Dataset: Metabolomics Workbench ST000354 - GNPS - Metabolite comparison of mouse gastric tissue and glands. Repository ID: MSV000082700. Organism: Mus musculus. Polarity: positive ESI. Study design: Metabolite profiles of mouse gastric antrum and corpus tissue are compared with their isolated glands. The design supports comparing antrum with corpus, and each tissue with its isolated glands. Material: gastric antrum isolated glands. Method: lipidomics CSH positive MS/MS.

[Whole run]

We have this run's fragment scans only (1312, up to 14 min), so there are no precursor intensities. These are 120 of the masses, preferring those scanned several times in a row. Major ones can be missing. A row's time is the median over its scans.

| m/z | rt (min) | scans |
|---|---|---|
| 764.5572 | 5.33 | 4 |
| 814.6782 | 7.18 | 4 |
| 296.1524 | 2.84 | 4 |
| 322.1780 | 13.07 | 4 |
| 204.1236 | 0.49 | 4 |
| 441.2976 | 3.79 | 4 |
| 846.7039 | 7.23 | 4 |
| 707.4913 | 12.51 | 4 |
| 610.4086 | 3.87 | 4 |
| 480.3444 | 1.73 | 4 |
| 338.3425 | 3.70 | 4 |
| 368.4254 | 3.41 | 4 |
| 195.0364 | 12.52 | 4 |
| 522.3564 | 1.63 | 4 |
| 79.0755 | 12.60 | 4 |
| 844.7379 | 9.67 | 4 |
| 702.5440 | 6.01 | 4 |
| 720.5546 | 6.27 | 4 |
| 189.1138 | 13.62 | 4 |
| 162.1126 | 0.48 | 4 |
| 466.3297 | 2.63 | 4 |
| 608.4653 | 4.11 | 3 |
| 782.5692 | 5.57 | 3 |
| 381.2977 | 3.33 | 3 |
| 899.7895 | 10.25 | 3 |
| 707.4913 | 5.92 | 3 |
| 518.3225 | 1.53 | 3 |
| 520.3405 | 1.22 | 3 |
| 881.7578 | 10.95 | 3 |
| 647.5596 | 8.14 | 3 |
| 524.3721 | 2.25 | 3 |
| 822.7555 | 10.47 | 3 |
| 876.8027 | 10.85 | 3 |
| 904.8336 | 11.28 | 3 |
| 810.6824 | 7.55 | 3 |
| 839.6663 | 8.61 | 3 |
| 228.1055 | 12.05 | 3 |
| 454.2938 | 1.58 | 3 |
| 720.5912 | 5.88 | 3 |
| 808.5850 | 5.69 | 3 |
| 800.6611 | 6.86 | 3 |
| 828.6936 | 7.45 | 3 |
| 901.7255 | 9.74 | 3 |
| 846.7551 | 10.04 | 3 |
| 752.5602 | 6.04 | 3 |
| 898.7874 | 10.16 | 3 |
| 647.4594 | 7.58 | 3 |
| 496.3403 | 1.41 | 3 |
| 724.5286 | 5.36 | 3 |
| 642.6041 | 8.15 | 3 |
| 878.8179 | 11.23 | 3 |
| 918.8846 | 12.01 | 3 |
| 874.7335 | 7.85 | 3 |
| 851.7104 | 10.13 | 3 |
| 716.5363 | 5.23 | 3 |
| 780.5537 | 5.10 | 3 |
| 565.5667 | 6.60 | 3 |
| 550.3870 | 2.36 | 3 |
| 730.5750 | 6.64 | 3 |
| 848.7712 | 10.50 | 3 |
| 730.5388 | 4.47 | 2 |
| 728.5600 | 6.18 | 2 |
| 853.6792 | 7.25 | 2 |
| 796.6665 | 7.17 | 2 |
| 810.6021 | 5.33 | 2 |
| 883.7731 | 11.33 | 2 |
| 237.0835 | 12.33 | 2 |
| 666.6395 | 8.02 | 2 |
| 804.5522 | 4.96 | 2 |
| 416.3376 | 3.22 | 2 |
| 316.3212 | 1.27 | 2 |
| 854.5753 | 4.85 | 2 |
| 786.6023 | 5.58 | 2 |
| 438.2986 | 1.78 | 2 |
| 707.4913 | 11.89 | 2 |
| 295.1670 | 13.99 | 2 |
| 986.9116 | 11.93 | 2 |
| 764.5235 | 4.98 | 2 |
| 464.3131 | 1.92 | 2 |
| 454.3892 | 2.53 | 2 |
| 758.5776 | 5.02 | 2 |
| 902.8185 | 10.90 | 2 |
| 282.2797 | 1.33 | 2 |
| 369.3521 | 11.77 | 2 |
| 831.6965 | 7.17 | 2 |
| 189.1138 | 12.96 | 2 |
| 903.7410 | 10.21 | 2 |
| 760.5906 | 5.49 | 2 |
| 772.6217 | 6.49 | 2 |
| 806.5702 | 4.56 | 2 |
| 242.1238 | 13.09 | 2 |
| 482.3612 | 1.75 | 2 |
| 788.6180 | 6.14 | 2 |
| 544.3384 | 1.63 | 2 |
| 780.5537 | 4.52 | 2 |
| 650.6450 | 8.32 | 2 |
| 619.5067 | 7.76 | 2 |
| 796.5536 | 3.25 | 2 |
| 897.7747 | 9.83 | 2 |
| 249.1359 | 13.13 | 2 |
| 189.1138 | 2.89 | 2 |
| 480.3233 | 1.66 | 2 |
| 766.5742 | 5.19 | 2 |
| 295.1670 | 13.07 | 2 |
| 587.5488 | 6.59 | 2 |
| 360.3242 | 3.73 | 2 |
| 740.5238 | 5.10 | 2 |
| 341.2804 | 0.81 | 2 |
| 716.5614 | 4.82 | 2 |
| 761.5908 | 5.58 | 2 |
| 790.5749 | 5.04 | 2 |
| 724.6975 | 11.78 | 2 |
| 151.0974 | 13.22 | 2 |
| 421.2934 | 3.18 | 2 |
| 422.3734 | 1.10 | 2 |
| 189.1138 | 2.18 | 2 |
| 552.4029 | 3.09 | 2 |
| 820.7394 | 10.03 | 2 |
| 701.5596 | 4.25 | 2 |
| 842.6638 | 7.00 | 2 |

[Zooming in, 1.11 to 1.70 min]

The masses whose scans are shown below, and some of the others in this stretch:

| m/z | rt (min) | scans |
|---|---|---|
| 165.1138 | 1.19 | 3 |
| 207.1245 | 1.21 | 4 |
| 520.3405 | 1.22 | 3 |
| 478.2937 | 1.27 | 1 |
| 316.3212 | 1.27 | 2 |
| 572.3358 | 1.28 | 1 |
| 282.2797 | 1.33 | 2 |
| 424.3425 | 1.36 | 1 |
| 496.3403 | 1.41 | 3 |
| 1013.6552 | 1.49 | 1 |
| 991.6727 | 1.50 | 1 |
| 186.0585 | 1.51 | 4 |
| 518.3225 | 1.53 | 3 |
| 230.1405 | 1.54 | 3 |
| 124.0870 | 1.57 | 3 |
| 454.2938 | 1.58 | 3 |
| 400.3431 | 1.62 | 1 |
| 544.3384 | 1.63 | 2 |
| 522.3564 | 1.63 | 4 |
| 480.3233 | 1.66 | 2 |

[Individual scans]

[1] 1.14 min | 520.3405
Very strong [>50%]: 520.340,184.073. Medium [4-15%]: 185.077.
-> C26H51NO7P+; most likely C26H50NO7P as [M+H]+. No structure assigned. Likely class: Glycerophospholipids.
Peak assignments: 184.073 C5H15NO4P+

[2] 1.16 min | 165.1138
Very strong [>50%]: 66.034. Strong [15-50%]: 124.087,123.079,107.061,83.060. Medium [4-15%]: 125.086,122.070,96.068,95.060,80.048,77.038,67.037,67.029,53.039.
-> The ion is C8H13N4+.
Peak assignments: 124.087 C6H10N3+ loss of C2H3N | 123.079 C6H9N3+• | 122.070 C6H8N3+ loss of C2H5N | 107.061 C6H7N2+ loss of C2H6N2 | 95.060 C5H7N2+ loss of C3H6N2 | 83.060 C4H7N2+ loss of C4H6N2 | 77.038 C6H5+ loss of C2H8N4 | 67.029 C3H3N2+ loss of C5H10N2 | 66.034 C4H4N+ loss of C4H9N3 | 53.039 C4H5+ loss of C4H8N4

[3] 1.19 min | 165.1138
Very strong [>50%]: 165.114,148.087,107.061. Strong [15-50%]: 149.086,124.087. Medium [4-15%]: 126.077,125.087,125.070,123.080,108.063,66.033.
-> The ion is C8H13N4+.
Peak assignments: 165.114 precursor | 148.087 C8H10N3+ loss of NH3 | 124.087 C6H10N3+ loss of C2H3N | 107.061 C6H7N2+ loss of C2H6N2 | 66.033 C4H4N+ loss of C4H9N3

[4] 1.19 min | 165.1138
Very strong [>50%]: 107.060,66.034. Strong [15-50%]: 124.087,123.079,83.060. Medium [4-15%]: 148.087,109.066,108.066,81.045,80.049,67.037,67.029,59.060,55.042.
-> The ion is C8H13N4+.
Peak assignments: 148.087 C8H10N3+ loss of NH3 | 124.087 C6H10N3+ loss of C2H3N | 123.079 C6H9N3+• | 107.060 C6H7N2+ loss of C2H6N2 | 83.060 C4H7N2+ loss of C4H6N2 | 81.045 C4H5N2+ loss of C4H8N2 | 80.049 C5H6N+ loss of C3H7N3 | 67.029 C3H3N2+ loss of C5H10N2 | 66.034 C4H4N+ loss of C4H9N3 | 59.060 C2H7N2+ loss of C6H6N2

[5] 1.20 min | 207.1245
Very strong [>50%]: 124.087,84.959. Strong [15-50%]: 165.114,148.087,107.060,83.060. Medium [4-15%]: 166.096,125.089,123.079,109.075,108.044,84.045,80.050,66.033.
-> The ion is C10H15N4O+.
Peak assignments: 165.114 C8H13N4+ loss of C2H2O | 148.087 C8H10N3+ loss of C2H5NO | 124.087 C6H10N3+ loss of C4H5NO | 123.079 C6H9N3+• | 109.075 C6H9N2+ loss of C4H6N2O | 108.044 C6H6NO+ loss of C4H9N3 | 107.060 C6H7N2+ loss of C4H8N2O | 84.045 C4H6NO+ loss of C6H9N3 | 83.060 C4H7N2+ loss of C6H8N2O | 80.050 C5H6N+ loss of C5H9N3O | 66.033 C4H4N+ loss of C6H11N3O

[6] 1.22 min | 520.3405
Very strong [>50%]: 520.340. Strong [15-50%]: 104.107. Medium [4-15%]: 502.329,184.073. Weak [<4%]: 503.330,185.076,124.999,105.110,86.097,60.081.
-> Fragments are those of a lysophosphatidylcholine. Mass fits LPC 18:2, C26H50NO7P, as [M+H]+.
Peak assignments: 520.340 precursor | 502.329 C26H49NO6P+ loss of H2O | 184.073 C5H15NO4P+ | 104.107 C5H14NO+ | 86.097 C5H12N+ | 60.081 C3H10N+

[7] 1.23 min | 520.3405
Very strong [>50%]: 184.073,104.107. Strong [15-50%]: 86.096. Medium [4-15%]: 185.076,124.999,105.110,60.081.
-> lysophosphatidylcholine; LPC 18:2; C26H50NO7P; [M+H]+.
Peak assignments: 184.073 C5H15NO4P+ | 124.999 C2H6O4P+ | 104.107 C5H14NO+ | 86.096 C5H12N+ | 60.081 C3H10N+

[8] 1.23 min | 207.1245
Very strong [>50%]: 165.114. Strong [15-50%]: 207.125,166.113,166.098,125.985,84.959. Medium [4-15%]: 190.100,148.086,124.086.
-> C10H15N4O+; most likely C10H14N4O as [M+H]+. No structure assigned.
Peak assignments: 207.125 precursor | 166.098 C8H12N3O+ loss of C2H3N | 165.114 C8H13N4+ loss of C2H2O | 148.086 C8H10N3+ loss of C2H5NO | 124.086 C6H10N3+ loss of C4H5NO

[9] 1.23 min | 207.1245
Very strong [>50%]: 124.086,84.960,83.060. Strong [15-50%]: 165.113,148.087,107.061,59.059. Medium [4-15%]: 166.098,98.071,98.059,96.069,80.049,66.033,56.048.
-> The ion is C10H15N4O+.
Peak assignments: 165.113 C8H13N4+ loss of C2H2O | 148.087 C8H10N3+ loss of C2H5NO | 124.086 C6H10N3+ loss of C4H5NO | 107.061 C6H7N2+ loss of C4H8N2O | 98.071 C4H8N3+ loss of C6H7NO | 83.060 C4H7N2+ loss of C6H8N2O | 80.049 C5H6N+ loss of C5H9N3O | 66.033 C4H4N+ loss of C6H11N3O | 59.059 C2H7N2+ loss of C8H8N2O

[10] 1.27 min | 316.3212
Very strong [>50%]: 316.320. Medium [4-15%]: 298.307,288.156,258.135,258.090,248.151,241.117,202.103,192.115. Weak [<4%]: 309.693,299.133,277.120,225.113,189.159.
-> Tentative composition C19H42NO2+. A better scan would help confirm this.

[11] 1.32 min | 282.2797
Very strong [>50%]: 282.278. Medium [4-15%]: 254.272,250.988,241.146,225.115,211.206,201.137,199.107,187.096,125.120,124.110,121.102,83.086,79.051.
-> Tentative composition C18H36NO+.

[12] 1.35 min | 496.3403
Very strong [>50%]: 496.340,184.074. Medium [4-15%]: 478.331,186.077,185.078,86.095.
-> The ion is C24H51NO7P+. Likely class: Glycerophospholipids. A better scan would help confirm this.
Peak assignments: 496.340 precursor | 478.331 C24H49NO6P+ loss of H2O | 184.074 C5H15NO4P+ | 86.095 C5H12N+

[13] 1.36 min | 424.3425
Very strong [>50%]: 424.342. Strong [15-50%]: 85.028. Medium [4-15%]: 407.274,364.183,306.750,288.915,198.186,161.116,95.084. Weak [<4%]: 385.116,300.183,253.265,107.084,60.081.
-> CAR 18:2, C25H45NO4, [M+H]+; acylcarnitine by its class-specific fragments.
Peak assignments: 424.342 precursor | 198.186 C12H24NO+ | 161.116 C8H17O3+ | 85.028 C4H5O2+ | 60.081 C3H10N+

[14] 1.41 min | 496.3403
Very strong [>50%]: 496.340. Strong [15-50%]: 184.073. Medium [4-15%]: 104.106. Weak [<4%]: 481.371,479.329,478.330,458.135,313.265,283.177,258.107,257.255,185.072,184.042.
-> lysophosphatidylcholine; LPC 16:0; C24H50NO7P; [M+H]+. Branching and the place of the chain on the backbone are not determined.
Peak assignments: 496.340 precursor | 478.330 C24H49NO6P+ loss of H2O | 184.073 C5H15NO4P+ | 104.106 C5H14NO+

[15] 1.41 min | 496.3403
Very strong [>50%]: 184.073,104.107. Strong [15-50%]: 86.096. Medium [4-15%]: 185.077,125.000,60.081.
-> LPC 16:0, C24H50NO7P, [M+H]+; lysophosphatidylcholine by its class-specific fragments. Branching and the place of the chain on the backbone are not determined.
Peak assignments: 184.073 C5H15NO4P+ | 125.000 C2H6O4P+ | 104.107 C5H14NO+ | 86.096 C5H12N+ | 60.081 C3H10N+

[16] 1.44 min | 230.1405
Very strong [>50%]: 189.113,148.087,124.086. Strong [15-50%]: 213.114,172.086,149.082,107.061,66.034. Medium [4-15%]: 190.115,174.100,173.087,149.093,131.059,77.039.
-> The ion is C12H16N5+. Likely class: Diazines.
Peak assignments: 189.113 C10H13N4+ loss of C2H3N | 172.086 C10H10N3+ loss of C2H6N2 | 149.082 C7H9N4+ loss of C5H7N | 148.087 C8H10N3+ loss of C4H6N2 | 131.059 C8H7N2+ loss of C4H9N3 | 124.086 C6H10N3+ loss of C6H6N2 | 107.061 C6H7N2+ loss of C6H9N3 | 77.039 C6H5+ loss of C6H11N5 | 66.034 C4H4N+ loss of C8H12N4

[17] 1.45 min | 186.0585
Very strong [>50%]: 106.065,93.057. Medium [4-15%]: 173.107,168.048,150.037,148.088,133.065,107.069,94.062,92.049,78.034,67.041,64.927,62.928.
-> C8H12NO2S+; most likely C8H11NO2S as [M+H]+. No structure assigned. Likely class: Pyridines and derivatives.
Peak assignments: 168.048 C8H10NOS+ loss of H2O | 150.037 C8H8NS+ loss of 2 H2O | 106.065 C7H8N+ loss of CH4O2S | 93.057 C6H7N+• | 92.049 C6H6N+ loss of C2H6O2S | 78.034 C5H4N+ loss of C3H8O2S

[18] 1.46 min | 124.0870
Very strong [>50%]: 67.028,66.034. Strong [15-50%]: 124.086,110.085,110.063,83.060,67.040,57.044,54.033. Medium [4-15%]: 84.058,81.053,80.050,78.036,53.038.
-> The ion is C6H10N3+. Possibly formed in the source.
Peak assignments: 124.086 precursor | 83.060 C4H7N2+ loss of C2H3N | 80.050 C5H6N+ loss of CH4N2 | 67.028 C3H3N2+ loss of C3H7N | 66.034 C4H4N+ loss of C2H6N2 | 57.044 C2H5N2+ loss of C4H5N | 54.033 C3H4N+ loss of C3H6N2 | 53.038 C4H5+ loss of C2H5N3

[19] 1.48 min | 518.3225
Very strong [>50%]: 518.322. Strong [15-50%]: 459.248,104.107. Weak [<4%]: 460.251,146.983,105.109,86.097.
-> LPC 16:0, C24H50NO7P, [M+Na]+ (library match). The spectrum gives chain length, not branching or attachment site. Class: lysophosphatidylcholine.
Peak assignments: 518.322 precursor | 459.248 C21H41NaO7P+ loss of C3H9N | 146.983 C2H5NaO4P+ | 104.107 C5H14NO+ | 86.097 C5H12N+

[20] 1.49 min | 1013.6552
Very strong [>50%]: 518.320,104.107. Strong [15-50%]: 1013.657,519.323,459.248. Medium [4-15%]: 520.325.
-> Comes out with scan 14, and together they fit one molecule, C24H50NO7P, as [M+H]+ there and [2M+Na]+ here. So this ion is probably C48H100N2NaO14P2+.
Peak assignments: 1013.657 precursor | 518.320 C24H50NNaO7P+ | 104.107 C5H14NO+

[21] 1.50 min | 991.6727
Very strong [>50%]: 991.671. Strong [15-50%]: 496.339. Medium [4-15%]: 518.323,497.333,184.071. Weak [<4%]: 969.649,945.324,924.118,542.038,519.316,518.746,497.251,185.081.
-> Elutes with scan 19, and the two masses fit one molecule, C24H50NO7P, as [M+Na]+ there and [2M+H]+ here. That would make the ion C48H101N2O14P2+.
Peak assignments: 991.671 precursor | 518.323 C26H49NO7P+ | 496.339 C24H51NO7P+ | 185.081 C9H13O4+

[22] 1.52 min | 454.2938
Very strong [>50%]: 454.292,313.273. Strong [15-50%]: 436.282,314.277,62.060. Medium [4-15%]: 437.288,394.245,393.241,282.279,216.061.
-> LPE 16:0, C21H44NO7P, [M+H]+; lysophosphatidylethanolamine by its class-specific fragments.
Peak assignments: 454.292 precursor | 436.282 C21H43NO6P+ loss of H2O | 393.241 C19H38O6P+ loss of C2H7NO | 313.273 C19H37O3+ loss of C2H8NO4P | 282.279 C18H36NO+ loss of C3H9O6P | 62.060 C2H8NO+

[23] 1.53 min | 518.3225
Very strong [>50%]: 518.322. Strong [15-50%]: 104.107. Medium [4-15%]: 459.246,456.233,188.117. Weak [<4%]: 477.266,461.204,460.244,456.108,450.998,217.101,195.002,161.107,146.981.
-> Probably LPC 16:0, C24H50NO7P, as [M+Na]+.
Peak assignments: 518.322 precursor | 460.244 C20H40NNaO7P+ loss of C4H10 | 459.246 C21H41NaO7P+ loss of C3H9N | 195.002 C3H9NaO6P+ | 146.981 C2H5NaO4P+ | 104.107 C5H14NO+

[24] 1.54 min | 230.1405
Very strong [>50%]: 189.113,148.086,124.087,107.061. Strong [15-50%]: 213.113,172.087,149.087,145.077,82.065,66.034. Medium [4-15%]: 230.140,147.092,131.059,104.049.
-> The ion is C12H16N5+. Likely class: Diazines.
Peak assignments: 230.140 precursor | 213.113 C12H13N4+ loss of NH3 | 189.113 C10H13N4+ loss of C2H3N | 172.087 C10H10N3+ loss of C2H6N2 | 148.086 C8H10N3+ loss of C4H6N2 | 147.092 C9H11N2+ loss of C3H5N3 | 124.087 C6H10N3+ loss of C6H6N2 | 107.061 C6H7N2+ loss of C6H9N3 | 104.049 C7H6N+ loss of C5H10N4 | 82.065 C5H8N+ loss of C7H8N4 | 66.034 C4H4N+ loss of C8H12N4

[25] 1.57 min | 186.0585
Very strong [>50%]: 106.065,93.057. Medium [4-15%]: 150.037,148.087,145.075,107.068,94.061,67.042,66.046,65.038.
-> C8H12NO2S+; most likely C8H11NO2S as [M+H]+. No structure assigned. Likely class: Pyridines and derivatives.
Peak assignments: 150.037 C8H8NS+ loss of 2 H2O | 106.065 C7H8N+ loss of CH4O2S | 93.057 C6H7N+• | 65.038 C5H5+ loss of C3H7NO2S

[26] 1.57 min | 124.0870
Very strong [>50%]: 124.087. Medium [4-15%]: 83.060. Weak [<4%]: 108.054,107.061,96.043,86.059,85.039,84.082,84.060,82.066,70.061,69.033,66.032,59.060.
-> The ion is C6H10N3+. Possibly formed in the source.
Peak assignments: 124.087 precursor | 107.061 C6H7N2+ loss of NH3 | 83.060 C4H7N2+ loss of C2H3N | 82.066 C5H8N+ loss of CH2N2 | 59.060 C2H7N2+ loss of C4H3N

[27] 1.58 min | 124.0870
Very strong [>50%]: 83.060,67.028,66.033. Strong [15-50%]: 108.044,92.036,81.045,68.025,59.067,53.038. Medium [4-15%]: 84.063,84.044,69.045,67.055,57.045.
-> The ion is C6H10N3+. Likely class: Diazines. Possibly formed in the source.
Peak assignments: 92.036 C5H4N2+• | 83.060 C4H7N2+ loss of C2H3N | 81.045 C4H5N2+ loss of C2H5N | 69.045 C3H5N2+ loss of C3H5N | 67.028 C3H3N2+ loss of C3H7N | 66.033 C4H4N+ loss of C2H6N2 | 57.045 C2H5N2+ loss of C4H5N | 53.038 C4H5+ loss of C2H5N3

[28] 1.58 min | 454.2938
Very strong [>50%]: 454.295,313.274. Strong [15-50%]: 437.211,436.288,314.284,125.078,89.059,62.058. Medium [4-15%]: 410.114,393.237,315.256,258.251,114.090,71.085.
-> Level 3: LPE 16:0 | C21H44NO7P | [M+H]+.
Peak assignments: 454.295 precursor | 313.274 C19H37O3+ loss of C2H8NO4P | 114.090 C6H12NO+ | 89.059 C4H9O2+ | 71.085 C5H11+

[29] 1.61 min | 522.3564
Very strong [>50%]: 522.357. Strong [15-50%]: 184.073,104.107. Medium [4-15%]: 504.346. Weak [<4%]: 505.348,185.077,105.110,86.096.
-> Fragments are those of a lysophosphatidylcholine. Mass fits LPC 18:1, C26H52NO7P, as [M+H]+.
Peak assignments: 522.357 precursor | 504.346 C26H51NO6P+ loss of H2O | 184.073 C5H15NO4P+ | 104.107 C5H14NO+ | 86.096 C5H12N+

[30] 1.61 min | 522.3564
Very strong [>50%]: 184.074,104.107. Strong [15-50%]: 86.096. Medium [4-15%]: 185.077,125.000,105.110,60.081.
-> lysophosphatidylcholine; LPC 18:1; C26H52NO7P; [M+H]+. Double-bond position and branching are not determined.
Peak assignments: 184.074 C5H15NO4P+ | 125.000 C2H6O4P+ | 104.107 C5H14NO+ | 86.096 C5H12N+ | 60.081 C3H10N+

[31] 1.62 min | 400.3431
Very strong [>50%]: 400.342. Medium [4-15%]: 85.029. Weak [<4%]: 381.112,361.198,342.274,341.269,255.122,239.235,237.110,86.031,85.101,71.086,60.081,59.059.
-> [M+H]+ of CAR 16:0, C23H45NO4 (rule-based lipid annotation). Branching and the place of the chain on the backbone are not determined.
Peak assignments: 400.342 precursor | 341.269 C20H37O4+ loss of C3H9N | 85.101 C6H13+ | 85.029 C4H5O2+ | 71.086 C5H11+ | 60.081 C3H10N+

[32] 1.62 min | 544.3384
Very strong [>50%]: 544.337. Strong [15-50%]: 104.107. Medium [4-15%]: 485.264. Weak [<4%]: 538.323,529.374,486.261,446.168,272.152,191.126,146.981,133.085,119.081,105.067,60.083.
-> Elutes with scan 29, and the two masses fit one molecule, C26H52NO7P, as [M+H]+ there and [M+Na]+ here. That would make the ion C26H52NNaO7P+.
Peak assignments: 544.337 precursor | 485.264 C23H43NaO7P+ loss of C3H9N | 146.981 C2H5NaO4P+ | 104.107 C5H14NO+

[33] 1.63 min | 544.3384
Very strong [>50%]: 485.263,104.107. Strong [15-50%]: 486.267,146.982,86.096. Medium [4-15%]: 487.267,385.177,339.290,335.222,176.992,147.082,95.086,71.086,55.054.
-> Comes out with scan 29, and the two masses fit one molecule, C26H52NO7P, as [M+H]+ there and [M+Na]+ here. [M+Na]+ of C26H52NO7P. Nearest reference: LPC 18:1; the fit is partial. (lysophosphatidylcholine).
Peak assignments: 485.263 C23H43NaO7P+ loss of C3H9N | 339.290 C21H39O3+ | 146.982 C2H5NaO4P+ | 104.107 C5H14NO+ | 95.086 C7H11+ | 86.096 C5H12N+

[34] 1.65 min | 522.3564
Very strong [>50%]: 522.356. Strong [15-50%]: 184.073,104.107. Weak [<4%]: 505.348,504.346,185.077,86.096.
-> LPC 18:1, C26H52NO7P, [M+H]+; lysophosphatidylcholine by its class-specific fragments.
Peak assignments: 522.356 precursor | 504.346 C26H51NO6P+ loss of H2O | 184.073 C5H15NO4P+ | 104.107 C5H14NO+ | 86.096 C5H12N+

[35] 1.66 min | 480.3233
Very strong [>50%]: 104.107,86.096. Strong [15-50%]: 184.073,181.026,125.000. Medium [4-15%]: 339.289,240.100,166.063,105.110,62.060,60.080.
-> Low-mass fragments fit 104.107 C5H14NO+, 86.096 C5H12N+, 62.060 C2H8NO+, 60.080 C3H10N+.

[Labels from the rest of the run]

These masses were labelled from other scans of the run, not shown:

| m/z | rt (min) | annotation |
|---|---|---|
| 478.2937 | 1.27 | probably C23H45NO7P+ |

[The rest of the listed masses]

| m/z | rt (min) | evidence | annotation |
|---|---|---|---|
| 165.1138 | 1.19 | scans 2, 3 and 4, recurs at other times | C8H13N4+ (perhaps background, or a peak's tail) |
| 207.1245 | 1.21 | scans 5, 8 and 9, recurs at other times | probably C10H14N4O [M+H]+ (perhaps background, or a peak's tail) |
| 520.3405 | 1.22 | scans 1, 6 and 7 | LPC 18:2, C26H50NO7P [M+H]+ |
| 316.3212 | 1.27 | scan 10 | tentatively C19H42NO2+ |
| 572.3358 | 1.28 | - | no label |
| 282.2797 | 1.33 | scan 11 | tentatively C18H36NO+ |
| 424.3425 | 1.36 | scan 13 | CAR 18:2, C25H45NO4 [M+H]+ |
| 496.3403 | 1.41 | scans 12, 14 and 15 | LPC 16:0, C24H50NO7P [M+H]+ |
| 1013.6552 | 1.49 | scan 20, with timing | probably [2M+Na]+ of the molecule that gives 496.3403 (LPC 16:0) |
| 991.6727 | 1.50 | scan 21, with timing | probably [2M+H]+ of the molecule that gives 518.3225 (putatively LPC 16:0) |
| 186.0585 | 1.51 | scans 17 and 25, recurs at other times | probably C8H11NO2S [M+H]+ (perhaps background, or a peak's tail) |
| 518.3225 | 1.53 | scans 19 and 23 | putatively LPC 16:0, C24H50NO7P [M+Na]+ |
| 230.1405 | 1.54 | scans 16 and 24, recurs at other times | C12H16N5+ (perhaps background, or a peak's tail) |
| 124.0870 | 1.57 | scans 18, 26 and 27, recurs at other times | C6H10N3+ (perhaps background, or a peak's tail) |
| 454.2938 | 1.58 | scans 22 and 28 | LPE 16:0, C21H44NO7P [M+H]+ |
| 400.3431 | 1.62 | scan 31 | CAR 16:0, C23H45NO4 [M+H]+ |
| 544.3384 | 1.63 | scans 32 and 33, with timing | probably [M+Na]+ of the molecule that gives 522.3564 (LPC 18:1) |
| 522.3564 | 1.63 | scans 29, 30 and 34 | LPC 18:1, C26H52NO7P [M+H]+ |
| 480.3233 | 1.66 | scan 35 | no label |

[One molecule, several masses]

- At 1.41 min, 2 masses probably come from one molecule, LPC 16:0 (C24H50NO7P): 496.3403 [M+H]+ and 1013.6552 [2M+Na]+.
- At 1.53 min, 2 masses probably come from one molecule, putatively LPC 16:0 (C24H50NO7P): 518.3225 [M+Na]+ and 991.6727 [2M+H]+.
- At 1.63 min, 2 masses probably come from one molecule, LPC 18:1 (C26H52NO7P): 522.3564 [M+H]+ and 544.3384 [M+Na]+.